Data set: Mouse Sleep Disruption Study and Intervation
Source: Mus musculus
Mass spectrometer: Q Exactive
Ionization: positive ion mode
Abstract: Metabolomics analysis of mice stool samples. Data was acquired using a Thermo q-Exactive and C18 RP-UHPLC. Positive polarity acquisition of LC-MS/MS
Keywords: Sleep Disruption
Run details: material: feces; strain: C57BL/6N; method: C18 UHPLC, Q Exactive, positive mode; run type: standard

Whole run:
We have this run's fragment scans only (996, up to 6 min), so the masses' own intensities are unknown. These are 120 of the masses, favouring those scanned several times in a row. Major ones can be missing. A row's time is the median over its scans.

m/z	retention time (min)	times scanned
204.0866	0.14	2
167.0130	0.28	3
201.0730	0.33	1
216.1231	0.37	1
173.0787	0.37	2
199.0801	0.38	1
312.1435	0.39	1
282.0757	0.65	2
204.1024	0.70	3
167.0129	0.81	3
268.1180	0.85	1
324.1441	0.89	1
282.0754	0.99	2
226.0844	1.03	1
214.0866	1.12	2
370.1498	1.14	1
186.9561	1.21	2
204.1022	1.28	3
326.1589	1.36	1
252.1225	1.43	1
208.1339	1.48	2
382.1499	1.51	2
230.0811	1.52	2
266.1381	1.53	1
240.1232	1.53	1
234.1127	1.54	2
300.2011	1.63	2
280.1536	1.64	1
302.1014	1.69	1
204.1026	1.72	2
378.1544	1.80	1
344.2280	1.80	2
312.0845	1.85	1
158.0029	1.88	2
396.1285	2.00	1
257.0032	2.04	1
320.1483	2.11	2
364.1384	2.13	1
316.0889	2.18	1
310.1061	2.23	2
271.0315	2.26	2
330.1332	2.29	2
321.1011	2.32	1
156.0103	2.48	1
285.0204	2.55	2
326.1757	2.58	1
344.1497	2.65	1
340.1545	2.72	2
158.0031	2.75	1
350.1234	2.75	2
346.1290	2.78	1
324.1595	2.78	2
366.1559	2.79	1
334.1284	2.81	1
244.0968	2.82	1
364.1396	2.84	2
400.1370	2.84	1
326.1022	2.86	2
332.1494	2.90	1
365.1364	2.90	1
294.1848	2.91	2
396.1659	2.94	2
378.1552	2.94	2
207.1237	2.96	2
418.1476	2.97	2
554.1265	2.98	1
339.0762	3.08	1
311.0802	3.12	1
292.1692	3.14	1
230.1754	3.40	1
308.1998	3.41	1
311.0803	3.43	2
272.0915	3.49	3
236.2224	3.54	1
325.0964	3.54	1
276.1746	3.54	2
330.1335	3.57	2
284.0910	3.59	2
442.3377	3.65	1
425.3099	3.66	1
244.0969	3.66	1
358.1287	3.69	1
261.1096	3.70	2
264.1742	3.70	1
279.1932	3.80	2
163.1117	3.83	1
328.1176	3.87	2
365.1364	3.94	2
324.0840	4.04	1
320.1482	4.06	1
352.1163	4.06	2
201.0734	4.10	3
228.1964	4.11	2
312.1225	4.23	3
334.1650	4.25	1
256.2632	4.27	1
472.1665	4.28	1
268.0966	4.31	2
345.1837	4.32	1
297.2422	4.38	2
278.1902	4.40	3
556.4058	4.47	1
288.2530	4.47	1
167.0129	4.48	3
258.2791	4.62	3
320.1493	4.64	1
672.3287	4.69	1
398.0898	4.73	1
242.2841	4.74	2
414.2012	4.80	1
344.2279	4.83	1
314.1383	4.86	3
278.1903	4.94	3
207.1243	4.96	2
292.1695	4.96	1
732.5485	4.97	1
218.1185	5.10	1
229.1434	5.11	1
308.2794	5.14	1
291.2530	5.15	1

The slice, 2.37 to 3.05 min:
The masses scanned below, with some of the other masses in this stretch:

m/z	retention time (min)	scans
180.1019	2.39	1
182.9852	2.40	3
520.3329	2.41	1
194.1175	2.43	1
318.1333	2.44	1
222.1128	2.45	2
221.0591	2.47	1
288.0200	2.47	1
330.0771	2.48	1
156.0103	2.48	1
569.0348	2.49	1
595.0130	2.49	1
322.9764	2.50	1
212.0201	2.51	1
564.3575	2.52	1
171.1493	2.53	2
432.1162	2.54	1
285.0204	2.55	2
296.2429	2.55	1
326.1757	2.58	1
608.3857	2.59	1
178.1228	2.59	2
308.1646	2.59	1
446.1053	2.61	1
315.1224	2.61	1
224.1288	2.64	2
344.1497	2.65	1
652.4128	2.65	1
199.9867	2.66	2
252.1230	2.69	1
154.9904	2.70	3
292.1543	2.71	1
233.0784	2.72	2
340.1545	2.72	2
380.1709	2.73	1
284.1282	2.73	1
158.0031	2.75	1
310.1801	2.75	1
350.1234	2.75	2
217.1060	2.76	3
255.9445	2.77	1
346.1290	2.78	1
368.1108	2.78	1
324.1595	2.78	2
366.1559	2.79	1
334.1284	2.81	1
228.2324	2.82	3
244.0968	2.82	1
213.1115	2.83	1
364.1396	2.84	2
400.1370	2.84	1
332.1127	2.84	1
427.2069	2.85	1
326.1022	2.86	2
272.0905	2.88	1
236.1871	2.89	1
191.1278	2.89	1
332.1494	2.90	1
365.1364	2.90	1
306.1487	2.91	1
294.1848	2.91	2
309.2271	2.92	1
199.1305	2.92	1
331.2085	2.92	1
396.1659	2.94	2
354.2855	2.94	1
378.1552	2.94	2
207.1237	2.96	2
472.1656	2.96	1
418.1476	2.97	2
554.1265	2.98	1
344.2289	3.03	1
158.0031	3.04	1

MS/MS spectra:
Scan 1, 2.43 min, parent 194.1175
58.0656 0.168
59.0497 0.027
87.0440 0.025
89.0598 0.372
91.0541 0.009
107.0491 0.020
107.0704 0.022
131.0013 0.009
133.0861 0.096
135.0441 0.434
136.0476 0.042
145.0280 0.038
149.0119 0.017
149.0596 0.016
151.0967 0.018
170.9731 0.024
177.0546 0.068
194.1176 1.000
Assigned product ions: 135.0441 C8H7O2+, 87.0440 C4H7O2+, 59.0497 C3H7O+, 58.0656 C3H8N+. Composition C11H16NO2+; not identified further.
Ranked candidates for C11H16NO2 [M]+: 10% (4-carboxyphenyl)methyl-trimethylazanium, C[N+](C)(C)Cc1ccc(C(=O)O)cc1; 90% other

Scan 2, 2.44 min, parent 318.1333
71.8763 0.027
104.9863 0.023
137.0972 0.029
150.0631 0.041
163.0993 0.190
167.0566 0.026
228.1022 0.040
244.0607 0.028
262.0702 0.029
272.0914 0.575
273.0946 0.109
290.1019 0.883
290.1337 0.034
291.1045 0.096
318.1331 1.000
Assigned product ions: 290.1019 C15H16NO5+, 272.0914 C15H14NO4+, 228.1022 C14H14NO2+. Likely formula C17H19NO5 ([M+H]+, ion C17H20NO5+).

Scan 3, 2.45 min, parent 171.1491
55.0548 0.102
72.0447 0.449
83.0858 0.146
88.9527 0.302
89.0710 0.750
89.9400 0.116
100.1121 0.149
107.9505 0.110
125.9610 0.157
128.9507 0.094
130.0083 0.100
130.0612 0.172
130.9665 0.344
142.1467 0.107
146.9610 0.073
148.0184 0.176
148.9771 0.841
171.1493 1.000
Fragments: 100.1121 C6H14N+, 89.0710 C3H9N2O+, 83.0858 C6H11+, 72.0447 C3H6NO+, 55.0548 C4H7+. Ion formula probably C9H19N2O+.

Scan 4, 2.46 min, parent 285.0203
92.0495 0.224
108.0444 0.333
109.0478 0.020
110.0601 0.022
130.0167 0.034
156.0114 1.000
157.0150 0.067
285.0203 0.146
Assigned product ions: 156.0114 C6H6NO2S+, 130.0167 C4H5ClN3+, 110.0601 C6H8NO+, 108.0444 C6H6NO+, 92.0495 C6H6N+. Neutral formula C10H9ClN4O2S ([M+H]+); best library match Sulfachloropyridazine, SMILES Nc1ccc(S(=O)(=O)Nc2ccc(Cl)nn2)cc1. Ambiguous: Sulfaclozine (Nc1ccc(S(=O)(=O)Nc2cncc(Cl)n2)cc1) fits too.

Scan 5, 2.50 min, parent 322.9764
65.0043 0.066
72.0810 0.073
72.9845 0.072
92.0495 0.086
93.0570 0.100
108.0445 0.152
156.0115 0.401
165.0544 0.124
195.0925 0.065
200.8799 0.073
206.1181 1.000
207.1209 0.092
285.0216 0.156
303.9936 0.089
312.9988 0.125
Comes out with scan 4, and together they fit one molecule, C10H9ClN4O2S, as [M+H]+ there and [M+K]+ here. That would make the ion C10H9ClKN4O2S+.

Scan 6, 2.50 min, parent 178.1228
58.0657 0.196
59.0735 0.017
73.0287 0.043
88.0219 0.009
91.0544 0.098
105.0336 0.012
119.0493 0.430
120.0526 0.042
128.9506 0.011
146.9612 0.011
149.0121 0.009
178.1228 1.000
Composition C11H16NO+; not identified further.
Ranked candidates for C11H16NO [M]+: 34% (3-formylphenyl)methyl-trimethylazanium, C[N+](C)(C)Cc1cccc(C=O)c1; 27% (2-formylphenyl)methyl-trimethylazanium, C[N+](C)(C)Cc1ccccc1C=O; 16% trimethyl(phenacyl)azanium, C[N+](C)(C)CC(=O)c1ccccc1; 4% (4-formylphenyl)methyl-trimethylazanium, C[N+](C)(C)Cc1ccc(C=O)cc1; 19% other

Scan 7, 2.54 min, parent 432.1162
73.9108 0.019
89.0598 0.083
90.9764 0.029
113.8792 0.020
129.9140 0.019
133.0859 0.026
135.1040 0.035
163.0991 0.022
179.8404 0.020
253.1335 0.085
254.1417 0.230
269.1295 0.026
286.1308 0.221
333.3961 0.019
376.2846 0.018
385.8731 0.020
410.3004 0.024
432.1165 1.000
Small ions: 89.0598 C4H9O2+. Commonly read as 89.0598 (polyethylene glycol unit), though other structures fit. Candidate ion formulas, none certain: C16H23N3O9P+ 0.08.

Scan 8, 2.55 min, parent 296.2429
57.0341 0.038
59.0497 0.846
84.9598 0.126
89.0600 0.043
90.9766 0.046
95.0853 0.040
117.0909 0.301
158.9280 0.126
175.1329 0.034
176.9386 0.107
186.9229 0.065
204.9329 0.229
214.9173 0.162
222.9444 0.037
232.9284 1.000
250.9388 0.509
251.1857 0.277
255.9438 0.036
Mass differences fit C2H7N to 251.1857. Ion formula probably C14H34NO5+. Much of the strong signal is not assigned to this ion.

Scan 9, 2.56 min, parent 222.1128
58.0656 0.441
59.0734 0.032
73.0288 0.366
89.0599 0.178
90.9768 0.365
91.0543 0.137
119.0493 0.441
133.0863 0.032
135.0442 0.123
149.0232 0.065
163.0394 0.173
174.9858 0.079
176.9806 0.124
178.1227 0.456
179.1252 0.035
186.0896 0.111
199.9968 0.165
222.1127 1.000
Mass differences fit CO2 to 178.1227, C3H9N to 163.0394. Assigned product ions: 178.1227 C11H16NO+, 58.0656 C3H8N+. Ion formula probably C12H16NO3+.

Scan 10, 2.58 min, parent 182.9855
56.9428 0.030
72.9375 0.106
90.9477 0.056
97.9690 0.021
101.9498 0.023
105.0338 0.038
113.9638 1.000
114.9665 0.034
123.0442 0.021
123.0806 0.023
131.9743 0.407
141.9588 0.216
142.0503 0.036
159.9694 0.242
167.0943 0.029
Likely inorganic or metal-containing ion.

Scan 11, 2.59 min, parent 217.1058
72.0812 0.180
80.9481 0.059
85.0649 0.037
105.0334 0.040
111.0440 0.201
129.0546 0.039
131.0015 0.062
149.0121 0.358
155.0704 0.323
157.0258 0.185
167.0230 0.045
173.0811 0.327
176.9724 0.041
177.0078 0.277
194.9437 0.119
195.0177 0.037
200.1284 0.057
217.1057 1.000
Mass differences fit C5H8O4 to 85.0649. Ion formula probably C10H17O5+. The call may need more than this one scan.

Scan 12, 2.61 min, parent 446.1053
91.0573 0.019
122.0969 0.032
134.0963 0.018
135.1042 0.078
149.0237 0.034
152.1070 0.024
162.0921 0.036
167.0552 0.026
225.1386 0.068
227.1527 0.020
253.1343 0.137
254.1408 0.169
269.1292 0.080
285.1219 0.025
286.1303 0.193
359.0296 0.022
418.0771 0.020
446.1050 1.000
Small ions: 134.0963 C9H12N+, 122.0969 C8H12N+. Candidate ion formulas, none certain: C17H24N3O7S2+ 0.10.

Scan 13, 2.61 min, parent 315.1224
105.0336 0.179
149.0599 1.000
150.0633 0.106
Assigned ions: 149.0599 C9H9O2+, 105.0336 C7H5O+. Likely Diethylene glycol dibenzoate, O=C(OCCOCCOC(=O)c1ccccc1)c1ccccc1 (C18H18O5, [M+H]+).
Ranked candidates for C18H18O5 [M+H]+: 84% Diethylene glycol dibenzoate, O=C(OCCOCCOC(=O)c1ccccc1)c1ccccc1; 16% other

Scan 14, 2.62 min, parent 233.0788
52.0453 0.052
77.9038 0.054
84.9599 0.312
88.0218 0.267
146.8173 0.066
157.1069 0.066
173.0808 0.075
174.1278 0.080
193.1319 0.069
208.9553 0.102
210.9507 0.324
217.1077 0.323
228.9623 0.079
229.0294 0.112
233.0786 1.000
Likely inorganic or metal-containing ion. A better scan would help confirm this.

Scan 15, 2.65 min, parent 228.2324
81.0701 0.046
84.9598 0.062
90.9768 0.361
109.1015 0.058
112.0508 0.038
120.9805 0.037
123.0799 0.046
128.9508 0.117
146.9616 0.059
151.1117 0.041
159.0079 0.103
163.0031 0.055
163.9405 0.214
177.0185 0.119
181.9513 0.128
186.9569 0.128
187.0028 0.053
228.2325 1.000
Ion formula probably C14H30NO+. The call may need more than this one scan. Much of the strong signal is not assigned to this ion.

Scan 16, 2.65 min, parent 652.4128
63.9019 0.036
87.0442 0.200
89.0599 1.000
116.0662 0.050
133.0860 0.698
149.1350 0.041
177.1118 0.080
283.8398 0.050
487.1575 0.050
Fragment formulas: 177.1118 C8H17O4+, 133.0860 C6H13O3+, 89.0599 C4H9O2+, 87.0442 C4H7O2+. Likely HO-PEG14-OH, OCCOCCOCCOCCOCCOCCOCCOCCOCCOCCOCCOCCOCCOCCO (C28H58O15, [M+NH4]+). Class: Organooxygen compounds.
Ranked candidates for C28H58O15 [M+NH4]+: 85% HO-PEG14-OH, OCCOCCOCCOCCOCCOCCOCCOCCOCCOCCOCCOCCOCCOCCO; 15% other

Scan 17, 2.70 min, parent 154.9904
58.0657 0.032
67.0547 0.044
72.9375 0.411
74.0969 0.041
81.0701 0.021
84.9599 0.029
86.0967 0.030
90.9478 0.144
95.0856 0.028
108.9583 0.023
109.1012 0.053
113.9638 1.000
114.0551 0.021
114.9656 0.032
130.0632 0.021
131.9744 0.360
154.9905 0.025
Likely inorganic or metal-containing ion.

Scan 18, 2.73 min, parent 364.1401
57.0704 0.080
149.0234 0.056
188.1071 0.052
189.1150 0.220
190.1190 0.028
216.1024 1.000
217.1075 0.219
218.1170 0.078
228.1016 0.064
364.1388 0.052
Small ions: 57.0704 C4H9+. Candidate ion formulas, none certain: C18H22NO7+ 0.62.

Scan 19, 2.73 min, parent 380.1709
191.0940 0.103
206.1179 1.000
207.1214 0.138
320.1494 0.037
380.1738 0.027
Likely formula C19H25NO7 ([M+H]+, ion C19H26NO7+).

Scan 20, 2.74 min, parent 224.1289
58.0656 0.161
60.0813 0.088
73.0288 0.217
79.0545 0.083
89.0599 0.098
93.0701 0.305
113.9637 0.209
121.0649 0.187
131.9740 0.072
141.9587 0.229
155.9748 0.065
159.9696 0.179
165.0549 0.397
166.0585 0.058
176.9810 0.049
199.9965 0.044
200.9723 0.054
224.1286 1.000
Mass differences fit C3H9N to 165.0549. Ion formula probably C12H18NO3+.

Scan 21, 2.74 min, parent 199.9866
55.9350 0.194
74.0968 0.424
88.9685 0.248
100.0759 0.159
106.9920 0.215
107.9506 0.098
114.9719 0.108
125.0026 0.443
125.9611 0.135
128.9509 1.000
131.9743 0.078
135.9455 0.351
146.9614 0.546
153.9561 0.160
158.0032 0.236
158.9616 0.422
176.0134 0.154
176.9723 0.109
Likely inorganic or metal-containing ion.

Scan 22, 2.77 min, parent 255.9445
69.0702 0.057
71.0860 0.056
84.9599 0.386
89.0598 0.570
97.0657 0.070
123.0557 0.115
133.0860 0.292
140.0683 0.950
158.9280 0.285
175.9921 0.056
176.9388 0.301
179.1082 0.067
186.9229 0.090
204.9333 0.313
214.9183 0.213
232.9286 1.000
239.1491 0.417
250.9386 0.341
Likely inorganic or metal-containing ion. A better scan would help confirm this.

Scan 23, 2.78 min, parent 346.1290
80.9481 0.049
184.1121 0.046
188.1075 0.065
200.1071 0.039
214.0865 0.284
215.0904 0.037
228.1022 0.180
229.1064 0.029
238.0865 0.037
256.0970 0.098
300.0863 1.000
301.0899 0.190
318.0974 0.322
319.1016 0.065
Mass differences fit C2H4 to 318.0974, C2H6O to 300.0863, C5H8O4 to 214.0865. Likely formula C18H19NO6 ([M+H]+, ion C18H20NO6+). A better scan would help confirm this.

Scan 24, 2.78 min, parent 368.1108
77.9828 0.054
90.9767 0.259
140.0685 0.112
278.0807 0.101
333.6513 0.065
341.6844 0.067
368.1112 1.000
Elutes with scan 23, and the two masses fit one molecule, C18H19NO6, as [M+H]+ there and [M+Na]+ here. The ion is then C18H19NNaO6+.

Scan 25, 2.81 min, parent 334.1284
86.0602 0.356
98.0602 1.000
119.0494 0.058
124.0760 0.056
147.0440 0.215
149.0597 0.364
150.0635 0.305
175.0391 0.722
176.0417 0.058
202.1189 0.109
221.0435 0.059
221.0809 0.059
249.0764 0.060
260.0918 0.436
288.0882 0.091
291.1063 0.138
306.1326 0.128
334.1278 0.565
Mass differences fit CO to 306.1326. Assigned product ions: 260.0918 C14H14NO4+, 175.0391 C10H7O3+, 149.0597 C9H9O2+, 98.0602 C5H8NO+. Likely formula C17H19NO6 ([M+H]+, ion C17H20NO6+).

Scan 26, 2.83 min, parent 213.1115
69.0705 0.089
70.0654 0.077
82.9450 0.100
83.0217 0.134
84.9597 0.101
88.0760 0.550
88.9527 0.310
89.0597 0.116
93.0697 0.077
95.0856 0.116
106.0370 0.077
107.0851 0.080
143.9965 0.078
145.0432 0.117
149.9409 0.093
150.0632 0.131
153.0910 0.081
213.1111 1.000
Mass differences fit C2H4O2 to 153.0910. Small ions: 107.0851 C8H11+, 95.0856 C7H11+, 89.0597 C4H9O2+, 88.0760 C4H10NO+, 69.0705 C5H9+. Commonly read as 89.0597 (polyethylene glycol unit), though other structures fit.

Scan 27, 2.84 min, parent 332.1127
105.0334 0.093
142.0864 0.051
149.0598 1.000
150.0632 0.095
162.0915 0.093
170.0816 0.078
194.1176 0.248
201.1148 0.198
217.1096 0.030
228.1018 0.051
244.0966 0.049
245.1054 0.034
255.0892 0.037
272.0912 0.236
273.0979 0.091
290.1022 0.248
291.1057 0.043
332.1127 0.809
Mass differences fit C2H2O to 290.1022, C2H4O2 to 272.0912. Likely formula C17H17NO6 ([M+H]+, ion C17H18NO6+). A better scan would help confirm this.

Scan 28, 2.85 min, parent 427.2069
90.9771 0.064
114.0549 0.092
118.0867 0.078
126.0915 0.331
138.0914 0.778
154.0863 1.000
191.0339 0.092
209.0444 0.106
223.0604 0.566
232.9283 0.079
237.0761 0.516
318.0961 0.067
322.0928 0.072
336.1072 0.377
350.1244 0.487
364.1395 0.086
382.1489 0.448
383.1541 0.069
Mass differences fit C2H7N to 382.1489. Small ions: 118.0867 C5H12NO2+, 114.0549 C5H8NO2+.

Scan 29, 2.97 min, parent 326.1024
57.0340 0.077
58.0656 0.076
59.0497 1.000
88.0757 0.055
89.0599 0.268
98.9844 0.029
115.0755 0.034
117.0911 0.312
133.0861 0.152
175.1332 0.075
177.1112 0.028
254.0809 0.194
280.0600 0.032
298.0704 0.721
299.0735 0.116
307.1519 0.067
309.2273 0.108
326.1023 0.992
Mass differences fit C2H4 to 298.0704. Likely formula C18H15NO5 ([M+H]+, ion C18H16NO5+). A better scan would help confirm this.

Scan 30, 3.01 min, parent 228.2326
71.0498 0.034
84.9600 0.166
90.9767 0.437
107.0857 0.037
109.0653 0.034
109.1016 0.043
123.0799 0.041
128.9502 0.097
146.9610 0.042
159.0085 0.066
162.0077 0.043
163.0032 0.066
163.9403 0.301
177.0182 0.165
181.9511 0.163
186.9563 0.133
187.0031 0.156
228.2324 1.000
Likely inorganic or metal-containing ion. A better scan would help confirm this.

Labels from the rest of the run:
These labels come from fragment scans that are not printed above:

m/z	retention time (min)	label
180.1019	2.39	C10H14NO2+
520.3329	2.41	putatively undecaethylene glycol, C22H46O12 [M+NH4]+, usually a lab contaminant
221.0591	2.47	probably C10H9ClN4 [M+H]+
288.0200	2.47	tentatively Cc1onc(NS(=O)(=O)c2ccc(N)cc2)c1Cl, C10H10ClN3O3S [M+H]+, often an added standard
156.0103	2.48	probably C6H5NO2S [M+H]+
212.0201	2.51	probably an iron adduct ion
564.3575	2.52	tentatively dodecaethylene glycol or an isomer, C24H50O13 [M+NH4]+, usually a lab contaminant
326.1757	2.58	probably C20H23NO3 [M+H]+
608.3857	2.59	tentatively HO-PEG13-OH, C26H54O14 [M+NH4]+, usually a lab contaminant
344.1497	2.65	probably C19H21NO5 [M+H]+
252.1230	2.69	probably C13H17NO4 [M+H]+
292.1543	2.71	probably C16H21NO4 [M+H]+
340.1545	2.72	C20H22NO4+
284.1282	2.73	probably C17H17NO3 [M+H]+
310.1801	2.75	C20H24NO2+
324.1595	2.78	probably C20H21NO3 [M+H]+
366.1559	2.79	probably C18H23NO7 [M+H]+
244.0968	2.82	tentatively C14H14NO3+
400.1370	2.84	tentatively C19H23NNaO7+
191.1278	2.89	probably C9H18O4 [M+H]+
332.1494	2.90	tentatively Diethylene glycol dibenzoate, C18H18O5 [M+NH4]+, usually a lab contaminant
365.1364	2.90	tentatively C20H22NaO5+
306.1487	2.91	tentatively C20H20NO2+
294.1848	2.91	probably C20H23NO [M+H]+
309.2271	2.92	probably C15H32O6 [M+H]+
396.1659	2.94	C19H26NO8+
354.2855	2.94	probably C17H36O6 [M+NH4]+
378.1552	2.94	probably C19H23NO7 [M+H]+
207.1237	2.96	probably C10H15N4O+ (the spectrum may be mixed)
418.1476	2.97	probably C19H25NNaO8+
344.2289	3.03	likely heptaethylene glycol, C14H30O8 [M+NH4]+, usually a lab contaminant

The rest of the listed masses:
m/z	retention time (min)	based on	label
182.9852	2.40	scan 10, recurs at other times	probably an inorganic or metal-containing ion (perhaps background, or a peak's tail)
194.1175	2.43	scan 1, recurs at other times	C11H16NO2+ (perhaps background, or a peak's tail)
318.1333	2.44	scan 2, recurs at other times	probably C17H19NO5 [M+H]+ (perhaps background, or a peak's tail)
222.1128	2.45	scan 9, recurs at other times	tentatively C12H16NO3+ (perhaps background, or a peak's tail)
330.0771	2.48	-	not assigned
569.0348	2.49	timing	probably [2M+H]+ of the molecule that gives 285.0204 (putatively Sulfachloropyridazine or an isomer), often an added standard
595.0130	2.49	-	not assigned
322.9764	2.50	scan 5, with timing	probably [M+K]+ of the molecule that gives 285.0204 (putatively Sulfachloropyridazine or an isomer), often an added standard
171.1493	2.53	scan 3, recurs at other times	tentatively C9H19N2O+ (perhaps background, or a peak's tail)
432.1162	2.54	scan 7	not assigned
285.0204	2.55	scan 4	putatively Sulfachloropyridazine or an isomer, C10H9ClN4O2S [M+H]+, often an added standard
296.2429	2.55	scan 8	tentatively C14H34NO5+ (the spectrum may be mixed)
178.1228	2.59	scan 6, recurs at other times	C11H16NO+ (perhaps background, or a peak's tail)
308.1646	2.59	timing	probably [M+H-H2O]+ of the molecule that gives 326.1757 (C20H23NO3)
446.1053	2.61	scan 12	not assigned
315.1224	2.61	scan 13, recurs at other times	likely Diethylene glycol dibenzoate, C18H18O5 [M+H]+, usually a lab contaminant (perhaps background, or a peak's tail)
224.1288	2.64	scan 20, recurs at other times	tentatively C12H18NO3+ (perhaps background, or a peak's tail)
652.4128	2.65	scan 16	likely HO-PEG14-OH, C28H58O15 [M+NH4]+, usually a lab contaminant
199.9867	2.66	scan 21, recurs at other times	probably an inorganic or metal-containing ion (perhaps background, or a peak's tail)
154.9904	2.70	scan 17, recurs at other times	probably an inorganic or metal-containing ion (perhaps background, or a peak's tail)
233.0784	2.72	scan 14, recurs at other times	probably an inorganic or metal-containing ion (perhaps background, or a peak's tail)
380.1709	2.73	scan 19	probably C19H25NO7 [M+H]+
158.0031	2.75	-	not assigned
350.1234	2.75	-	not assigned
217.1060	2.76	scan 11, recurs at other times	tentatively C10H17O5+ (perhaps background, or a peak's tail)
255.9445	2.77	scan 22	probably an inorganic or metal-containing ion
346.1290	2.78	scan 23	probably C18H19NO6 [M+H]+
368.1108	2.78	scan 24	tentatively C18H19NNaO6+
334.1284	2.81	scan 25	probably C17H19NO6 [M+H]+
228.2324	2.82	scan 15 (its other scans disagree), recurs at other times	tentatively C14H30NO+ (the spectrum may be mixed) (perhaps background, or a peak's tail)
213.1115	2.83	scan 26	not assigned
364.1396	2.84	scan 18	not assigned
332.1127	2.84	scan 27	probably C17H17NO6 [M+H]+
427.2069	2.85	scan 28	not assigned
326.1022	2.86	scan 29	probably C18H15NO5 [M+H]+
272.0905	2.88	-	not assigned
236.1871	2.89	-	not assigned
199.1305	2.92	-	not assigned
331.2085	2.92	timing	probably [M+Na]+ of the molecule that gives 309.2271 (C15H32O6)
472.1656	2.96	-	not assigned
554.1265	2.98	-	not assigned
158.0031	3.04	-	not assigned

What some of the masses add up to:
- At 2.55 min, 3 masses probably come from one molecule, putatively Sulfachloropyridazine or an isomer (C10H9ClN4O2S), often an added standard: 285.0204 [M+H]+, 322.9764 [M+K]+ and 569.0348 [2M+H]+.
- At 2.58 min, 2 masses probably come from one molecule, C20H23NO3: 326.1757 [M+H]+ and 308.1646 [M+H-H2O]+.
- At 2.92 min, 2 masses probably come from one molecule, C15H32O6: 309.2271 [M+H]+ and 331.2085 [M+Na]+.